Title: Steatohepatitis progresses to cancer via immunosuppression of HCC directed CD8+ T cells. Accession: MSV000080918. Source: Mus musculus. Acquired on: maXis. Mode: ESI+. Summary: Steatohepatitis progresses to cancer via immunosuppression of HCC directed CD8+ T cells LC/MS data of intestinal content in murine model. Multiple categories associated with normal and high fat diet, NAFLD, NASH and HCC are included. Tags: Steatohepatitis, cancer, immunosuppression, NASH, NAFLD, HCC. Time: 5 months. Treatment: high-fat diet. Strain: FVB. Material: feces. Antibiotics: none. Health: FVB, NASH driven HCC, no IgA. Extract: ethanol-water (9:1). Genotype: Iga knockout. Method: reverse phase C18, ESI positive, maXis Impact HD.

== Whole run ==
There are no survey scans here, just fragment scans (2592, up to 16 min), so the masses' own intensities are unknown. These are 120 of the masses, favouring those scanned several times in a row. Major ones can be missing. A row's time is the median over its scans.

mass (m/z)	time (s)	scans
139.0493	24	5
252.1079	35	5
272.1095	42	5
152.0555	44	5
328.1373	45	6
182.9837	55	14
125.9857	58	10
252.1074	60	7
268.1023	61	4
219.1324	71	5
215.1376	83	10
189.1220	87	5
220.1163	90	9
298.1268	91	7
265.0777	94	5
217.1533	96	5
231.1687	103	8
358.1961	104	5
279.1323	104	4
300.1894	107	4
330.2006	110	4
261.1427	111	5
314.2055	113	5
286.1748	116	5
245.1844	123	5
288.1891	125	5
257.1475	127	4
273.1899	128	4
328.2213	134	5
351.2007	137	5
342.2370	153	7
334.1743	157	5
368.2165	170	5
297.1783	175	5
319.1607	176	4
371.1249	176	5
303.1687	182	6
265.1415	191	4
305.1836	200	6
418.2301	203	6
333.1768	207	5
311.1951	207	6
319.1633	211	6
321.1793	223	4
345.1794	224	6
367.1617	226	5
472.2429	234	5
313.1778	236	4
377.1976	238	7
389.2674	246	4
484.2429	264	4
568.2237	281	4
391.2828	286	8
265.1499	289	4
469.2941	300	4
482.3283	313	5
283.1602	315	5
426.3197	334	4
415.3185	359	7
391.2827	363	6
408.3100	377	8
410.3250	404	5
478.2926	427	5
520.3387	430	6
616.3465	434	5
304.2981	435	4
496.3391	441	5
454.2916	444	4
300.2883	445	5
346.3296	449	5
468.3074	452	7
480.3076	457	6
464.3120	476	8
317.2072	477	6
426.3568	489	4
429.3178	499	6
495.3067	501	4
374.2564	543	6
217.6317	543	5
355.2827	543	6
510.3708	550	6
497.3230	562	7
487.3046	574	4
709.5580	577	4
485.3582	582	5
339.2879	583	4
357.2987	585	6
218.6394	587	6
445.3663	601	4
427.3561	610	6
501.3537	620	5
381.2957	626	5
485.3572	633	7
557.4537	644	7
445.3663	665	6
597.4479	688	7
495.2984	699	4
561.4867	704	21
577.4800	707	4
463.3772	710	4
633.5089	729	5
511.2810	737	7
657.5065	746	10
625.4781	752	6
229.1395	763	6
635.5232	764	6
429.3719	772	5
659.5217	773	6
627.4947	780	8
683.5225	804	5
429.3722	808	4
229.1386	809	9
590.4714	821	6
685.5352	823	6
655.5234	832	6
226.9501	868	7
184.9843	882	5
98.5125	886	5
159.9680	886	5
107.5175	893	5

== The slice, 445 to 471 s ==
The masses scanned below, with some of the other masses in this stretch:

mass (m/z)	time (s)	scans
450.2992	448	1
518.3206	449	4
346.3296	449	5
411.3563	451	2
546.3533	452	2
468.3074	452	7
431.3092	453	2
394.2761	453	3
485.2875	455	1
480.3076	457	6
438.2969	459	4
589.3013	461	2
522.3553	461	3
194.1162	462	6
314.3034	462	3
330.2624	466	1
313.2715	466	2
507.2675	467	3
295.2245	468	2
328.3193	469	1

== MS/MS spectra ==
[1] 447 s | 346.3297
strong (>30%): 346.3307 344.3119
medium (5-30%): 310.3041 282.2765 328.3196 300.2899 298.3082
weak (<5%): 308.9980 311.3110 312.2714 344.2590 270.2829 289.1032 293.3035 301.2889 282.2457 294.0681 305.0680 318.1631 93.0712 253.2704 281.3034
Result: Composition C20H44NO3+; not identified further. A better scan would help confirm this.

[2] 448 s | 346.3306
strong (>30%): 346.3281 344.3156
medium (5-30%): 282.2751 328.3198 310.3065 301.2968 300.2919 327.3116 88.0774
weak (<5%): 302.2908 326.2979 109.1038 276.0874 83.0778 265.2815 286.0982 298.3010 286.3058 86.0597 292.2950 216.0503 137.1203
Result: Tentative composition C20H44NO3+.

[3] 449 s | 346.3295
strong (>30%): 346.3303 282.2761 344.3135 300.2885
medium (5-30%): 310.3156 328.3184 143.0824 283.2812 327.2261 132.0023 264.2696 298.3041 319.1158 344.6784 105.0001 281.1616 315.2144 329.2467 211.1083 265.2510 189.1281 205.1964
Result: Composition C20H44NO3+; not identified further. A better scan would help confirm this.

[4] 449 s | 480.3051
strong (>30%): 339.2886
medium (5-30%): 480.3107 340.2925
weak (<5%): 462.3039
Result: Composition C23H47NO7P+; not identified further. (p = 0.95). Likely class: Glycerophospholipids.
Peak assignments: m/z 480.3107 C23H47NO7P+ (precursor); m/z 339.2886 C21H39O3+

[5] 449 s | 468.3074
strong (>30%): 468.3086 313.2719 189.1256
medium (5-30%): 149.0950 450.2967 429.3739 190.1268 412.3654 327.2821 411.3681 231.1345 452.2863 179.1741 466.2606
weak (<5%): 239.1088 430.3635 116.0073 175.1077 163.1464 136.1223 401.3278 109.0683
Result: Composition C22H47NO7P+; not identified further. A better scan would help confirm this. (p = 0.95).
Peak assignments: m/z 468.3086 C22H47NO7P+ (precursor); m/z 450.2967 C22H45NO6P+; m/z 313.2719 C19H37O3+; m/z 231.1345 C15H19O2+; m/z 189.1256 C13H17O+; m/z 163.1464 C12H19+; m/z 149.0950 C10H13O+

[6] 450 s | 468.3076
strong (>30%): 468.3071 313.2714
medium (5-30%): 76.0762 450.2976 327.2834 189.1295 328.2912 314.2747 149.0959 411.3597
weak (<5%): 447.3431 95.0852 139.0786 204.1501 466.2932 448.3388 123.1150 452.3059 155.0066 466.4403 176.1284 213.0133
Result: Composition C22H47NO7P+; not identified further. (p = 0.95). Likely class: Glycerophospholipids. A better scan would help confirm this.
Peak assignments: m/z 468.3071 C22H47NO7P+ (precursor); m/z 450.2976 C22H45NO6P+; m/z 313.2714 C19H37O3+; m/z 213.0133 C5H10O7P+; m/z 176.1284 C8H18NO3+; m/z 149.0959 C10H13O+; m/z 123.1150 C9H15+; m/z 95.0852 C7H11+; m/z 76.0762 C3H10NO+

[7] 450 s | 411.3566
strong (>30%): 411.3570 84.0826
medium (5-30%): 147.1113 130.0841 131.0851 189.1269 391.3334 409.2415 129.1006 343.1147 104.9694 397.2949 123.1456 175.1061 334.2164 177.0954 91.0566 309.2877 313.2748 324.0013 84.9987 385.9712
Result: Composition C24H47N2O3+; not identified further. A better scan would help confirm this.

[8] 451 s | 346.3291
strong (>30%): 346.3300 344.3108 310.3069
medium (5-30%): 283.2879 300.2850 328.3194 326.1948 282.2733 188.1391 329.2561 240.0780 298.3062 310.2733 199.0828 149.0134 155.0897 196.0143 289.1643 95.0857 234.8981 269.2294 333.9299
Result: Composition C20H44NO3+; not identified further. A better scan would help confirm this.

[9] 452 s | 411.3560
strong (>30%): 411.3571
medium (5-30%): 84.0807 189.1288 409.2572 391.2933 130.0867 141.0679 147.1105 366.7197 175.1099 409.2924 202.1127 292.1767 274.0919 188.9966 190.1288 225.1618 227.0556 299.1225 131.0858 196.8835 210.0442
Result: Composition C24H47N2O3+; not identified further. A better scan would help confirm this.

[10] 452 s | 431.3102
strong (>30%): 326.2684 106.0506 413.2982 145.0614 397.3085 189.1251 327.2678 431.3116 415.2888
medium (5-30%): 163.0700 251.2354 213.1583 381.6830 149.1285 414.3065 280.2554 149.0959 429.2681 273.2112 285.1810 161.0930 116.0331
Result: Tentative composition C22H43N2O6+. A better scan would help confirm this. (p = 0.74).
Peak assignments: m/z 431.3116 C22H43N2O6+ (precursor); m/z 413.2982 C22H41N2O5+; m/z 326.2684 C19H36NO3+; m/z 251.2354 C17H31O+; m/z 213.1583 C11H21N2O2+; m/z 189.1251 C13H17O+; m/z 163.0700 C5H11N2O4+; m/z 161.0930 C6H13N2O3+; m/z 149.1285 C6H17N2O2+; m/z 149.0959 C10H13O+; m/z 145.0614 C5H9N2O3+; m/z 116.0331 C4H6NO3+; m/z 106.0506 C3H8NO3+

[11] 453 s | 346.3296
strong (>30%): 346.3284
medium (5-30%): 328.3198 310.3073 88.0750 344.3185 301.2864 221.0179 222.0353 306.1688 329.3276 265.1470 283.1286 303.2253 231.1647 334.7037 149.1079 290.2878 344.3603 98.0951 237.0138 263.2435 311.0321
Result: Tentative composition C20H44NO3+. A better scan would help confirm this.

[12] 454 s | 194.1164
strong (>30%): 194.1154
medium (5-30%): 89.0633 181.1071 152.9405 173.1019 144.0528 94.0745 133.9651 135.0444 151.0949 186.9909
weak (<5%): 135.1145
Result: Tentative composition C11H16NO2+. A better scan would help confirm this.

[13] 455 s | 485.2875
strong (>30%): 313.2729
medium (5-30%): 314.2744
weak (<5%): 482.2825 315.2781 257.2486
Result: Tentative: LPG 16:0 (C22H45O9P, [M+H]+).
Peak assignments: m/z 313.2729 C19H37O3+; m/z 257.2486 C16H33O2+

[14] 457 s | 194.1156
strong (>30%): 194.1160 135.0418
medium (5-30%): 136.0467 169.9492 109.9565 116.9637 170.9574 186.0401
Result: Composition C11H16NO2+; not identified further. A better scan would help confirm this.

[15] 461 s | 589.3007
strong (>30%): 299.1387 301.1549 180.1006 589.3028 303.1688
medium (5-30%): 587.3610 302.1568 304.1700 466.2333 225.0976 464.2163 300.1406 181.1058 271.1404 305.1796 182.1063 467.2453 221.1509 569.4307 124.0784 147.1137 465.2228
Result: C33H41N4O6+; most likely C33H40N4O6 as [M+H]+. No structure assigned. (p = 0.94). Likely class: Tetrapyrroles and derivatives.
Peak assignments: m/z 589.3028 C33H41N4O6+ (precursor); m/z 465.2228 C28H33O6+; m/z 305.1796 C12H25N4O5+; m/z 303.1688 C17H23N2O3+; m/z 225.0976 C9H13N4O3+; m/z 180.1006 C10H14NO2+; m/z 147.1137 C6H15N2O2+

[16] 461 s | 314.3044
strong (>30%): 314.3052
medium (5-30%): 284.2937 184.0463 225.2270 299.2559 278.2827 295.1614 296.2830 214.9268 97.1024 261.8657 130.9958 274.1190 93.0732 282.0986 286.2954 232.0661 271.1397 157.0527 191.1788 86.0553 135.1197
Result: Tentative composition C19H40NO2+.

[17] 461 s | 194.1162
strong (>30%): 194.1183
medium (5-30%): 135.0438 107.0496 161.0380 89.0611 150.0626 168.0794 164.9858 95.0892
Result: Tentative composition C11H16NO2+.

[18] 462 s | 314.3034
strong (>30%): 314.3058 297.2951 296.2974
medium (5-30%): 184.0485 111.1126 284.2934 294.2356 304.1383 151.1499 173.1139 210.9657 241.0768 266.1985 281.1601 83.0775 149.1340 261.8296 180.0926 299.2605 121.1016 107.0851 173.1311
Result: Composition C19H40NO2+; not identified further. A better scan would help confirm this. Some main peaks are unassigned, so the spectrum may be mixed.

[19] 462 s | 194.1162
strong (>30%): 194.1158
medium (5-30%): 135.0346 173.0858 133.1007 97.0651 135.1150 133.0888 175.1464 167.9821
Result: Tentative composition C11H16NO2+. A better scan would help confirm this.

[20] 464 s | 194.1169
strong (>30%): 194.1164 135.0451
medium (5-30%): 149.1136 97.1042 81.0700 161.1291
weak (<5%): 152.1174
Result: Tentative composition C11H16NO2+. (p = 0.68).
Peak assignments: m/z 194.1164 C11H16NO2+ (precursor); m/z 135.0451 C8H7O2+; m/z 81.0700 C6H9+

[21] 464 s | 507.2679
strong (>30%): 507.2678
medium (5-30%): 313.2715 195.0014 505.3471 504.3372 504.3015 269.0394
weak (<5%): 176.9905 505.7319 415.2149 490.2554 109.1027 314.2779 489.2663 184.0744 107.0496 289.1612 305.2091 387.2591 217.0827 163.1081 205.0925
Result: A weak lead: LPG 16:0, C22H45O9P, [M+Na]+. A better scan would help confirm this. (p = 0.69).
Peak assignments: m/z 507.2678 C22H45NaO9P+ (precursor); m/z 387.2591 C19H41NaO4P+; m/z 313.2715 C19H37O3+; m/z 195.0014 C3H9NaO6P+; m/z 176.9905 C3H7NaO5P+; m/z 163.1081 C9H16NaO+; m/z 107.0496 C7H7O+

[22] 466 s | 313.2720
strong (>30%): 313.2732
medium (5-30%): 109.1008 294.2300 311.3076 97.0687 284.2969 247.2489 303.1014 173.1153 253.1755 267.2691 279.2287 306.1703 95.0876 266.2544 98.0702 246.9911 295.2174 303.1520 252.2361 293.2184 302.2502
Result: Tentative composition C19H37O3+. A better scan would help confirm this. Some main peaks are unassigned, so the spectrum may be mixed.

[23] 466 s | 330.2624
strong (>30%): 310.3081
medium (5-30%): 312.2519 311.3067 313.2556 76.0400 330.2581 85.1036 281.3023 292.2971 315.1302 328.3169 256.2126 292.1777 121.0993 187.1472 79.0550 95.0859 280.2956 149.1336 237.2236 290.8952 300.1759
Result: Tentative composition C18H36NO4+. A better scan would help confirm this. Some main peaks are unassigned, so the spectrum may be mixed.

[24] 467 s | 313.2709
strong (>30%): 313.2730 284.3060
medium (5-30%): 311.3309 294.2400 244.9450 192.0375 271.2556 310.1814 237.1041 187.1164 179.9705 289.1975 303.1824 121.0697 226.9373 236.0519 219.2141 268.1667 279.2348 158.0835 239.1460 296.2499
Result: Tentative composition C19H37O3+. A better scan would help confirm this. Some main peaks are unassigned, so the spectrum may be mixed.

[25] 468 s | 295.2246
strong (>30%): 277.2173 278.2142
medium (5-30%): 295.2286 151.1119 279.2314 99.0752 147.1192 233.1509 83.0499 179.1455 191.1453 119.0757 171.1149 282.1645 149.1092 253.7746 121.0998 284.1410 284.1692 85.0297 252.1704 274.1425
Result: Composition C18H31O3+; not identified further. A better scan would help confirm this. Some main peaks are unassigned, so the spectrum may be mixed.

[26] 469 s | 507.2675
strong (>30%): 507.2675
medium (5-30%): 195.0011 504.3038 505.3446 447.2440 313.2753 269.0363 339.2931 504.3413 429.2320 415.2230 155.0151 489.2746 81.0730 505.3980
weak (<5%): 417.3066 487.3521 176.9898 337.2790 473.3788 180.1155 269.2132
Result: Composition C22H45NaO9P+; not identified further. A better scan would help confirm this.

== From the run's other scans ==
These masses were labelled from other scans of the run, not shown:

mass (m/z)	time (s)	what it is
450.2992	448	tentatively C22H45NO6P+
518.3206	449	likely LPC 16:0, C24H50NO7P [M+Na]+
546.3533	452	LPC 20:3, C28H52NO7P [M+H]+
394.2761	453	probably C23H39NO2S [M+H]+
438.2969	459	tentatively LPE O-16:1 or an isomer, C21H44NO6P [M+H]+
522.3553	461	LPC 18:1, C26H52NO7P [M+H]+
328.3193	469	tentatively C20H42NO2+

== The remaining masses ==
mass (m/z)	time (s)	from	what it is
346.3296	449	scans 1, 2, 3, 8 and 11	probably C20H44NO3+
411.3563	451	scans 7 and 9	probably C24H47N2O3+
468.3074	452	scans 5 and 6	probably C22H47NO7P+
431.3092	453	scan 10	tentatively C22H43N2O6+
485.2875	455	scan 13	tentatively LPG 16:0 or an isomer, C22H45O9P [M+H]+
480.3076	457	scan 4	C23H47NO7P+
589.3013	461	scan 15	probably C33H40N4O6 [M+H]+
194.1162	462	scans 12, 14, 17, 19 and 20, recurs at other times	tentatively C11H16NO2+ (perhaps background, or a peak's tail)
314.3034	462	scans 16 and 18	tentatively C19H40NO2+
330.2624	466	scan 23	tentatively C18H36NO4+ (the spectrum may be mixed)
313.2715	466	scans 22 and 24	tentatively C19H37O3+ (the spectrum may be mixed)
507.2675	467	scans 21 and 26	tentatively LPG 16:0, C22H45O9P [M+Na]+
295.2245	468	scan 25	probably C18H31O3+ (the spectrum may be mixed)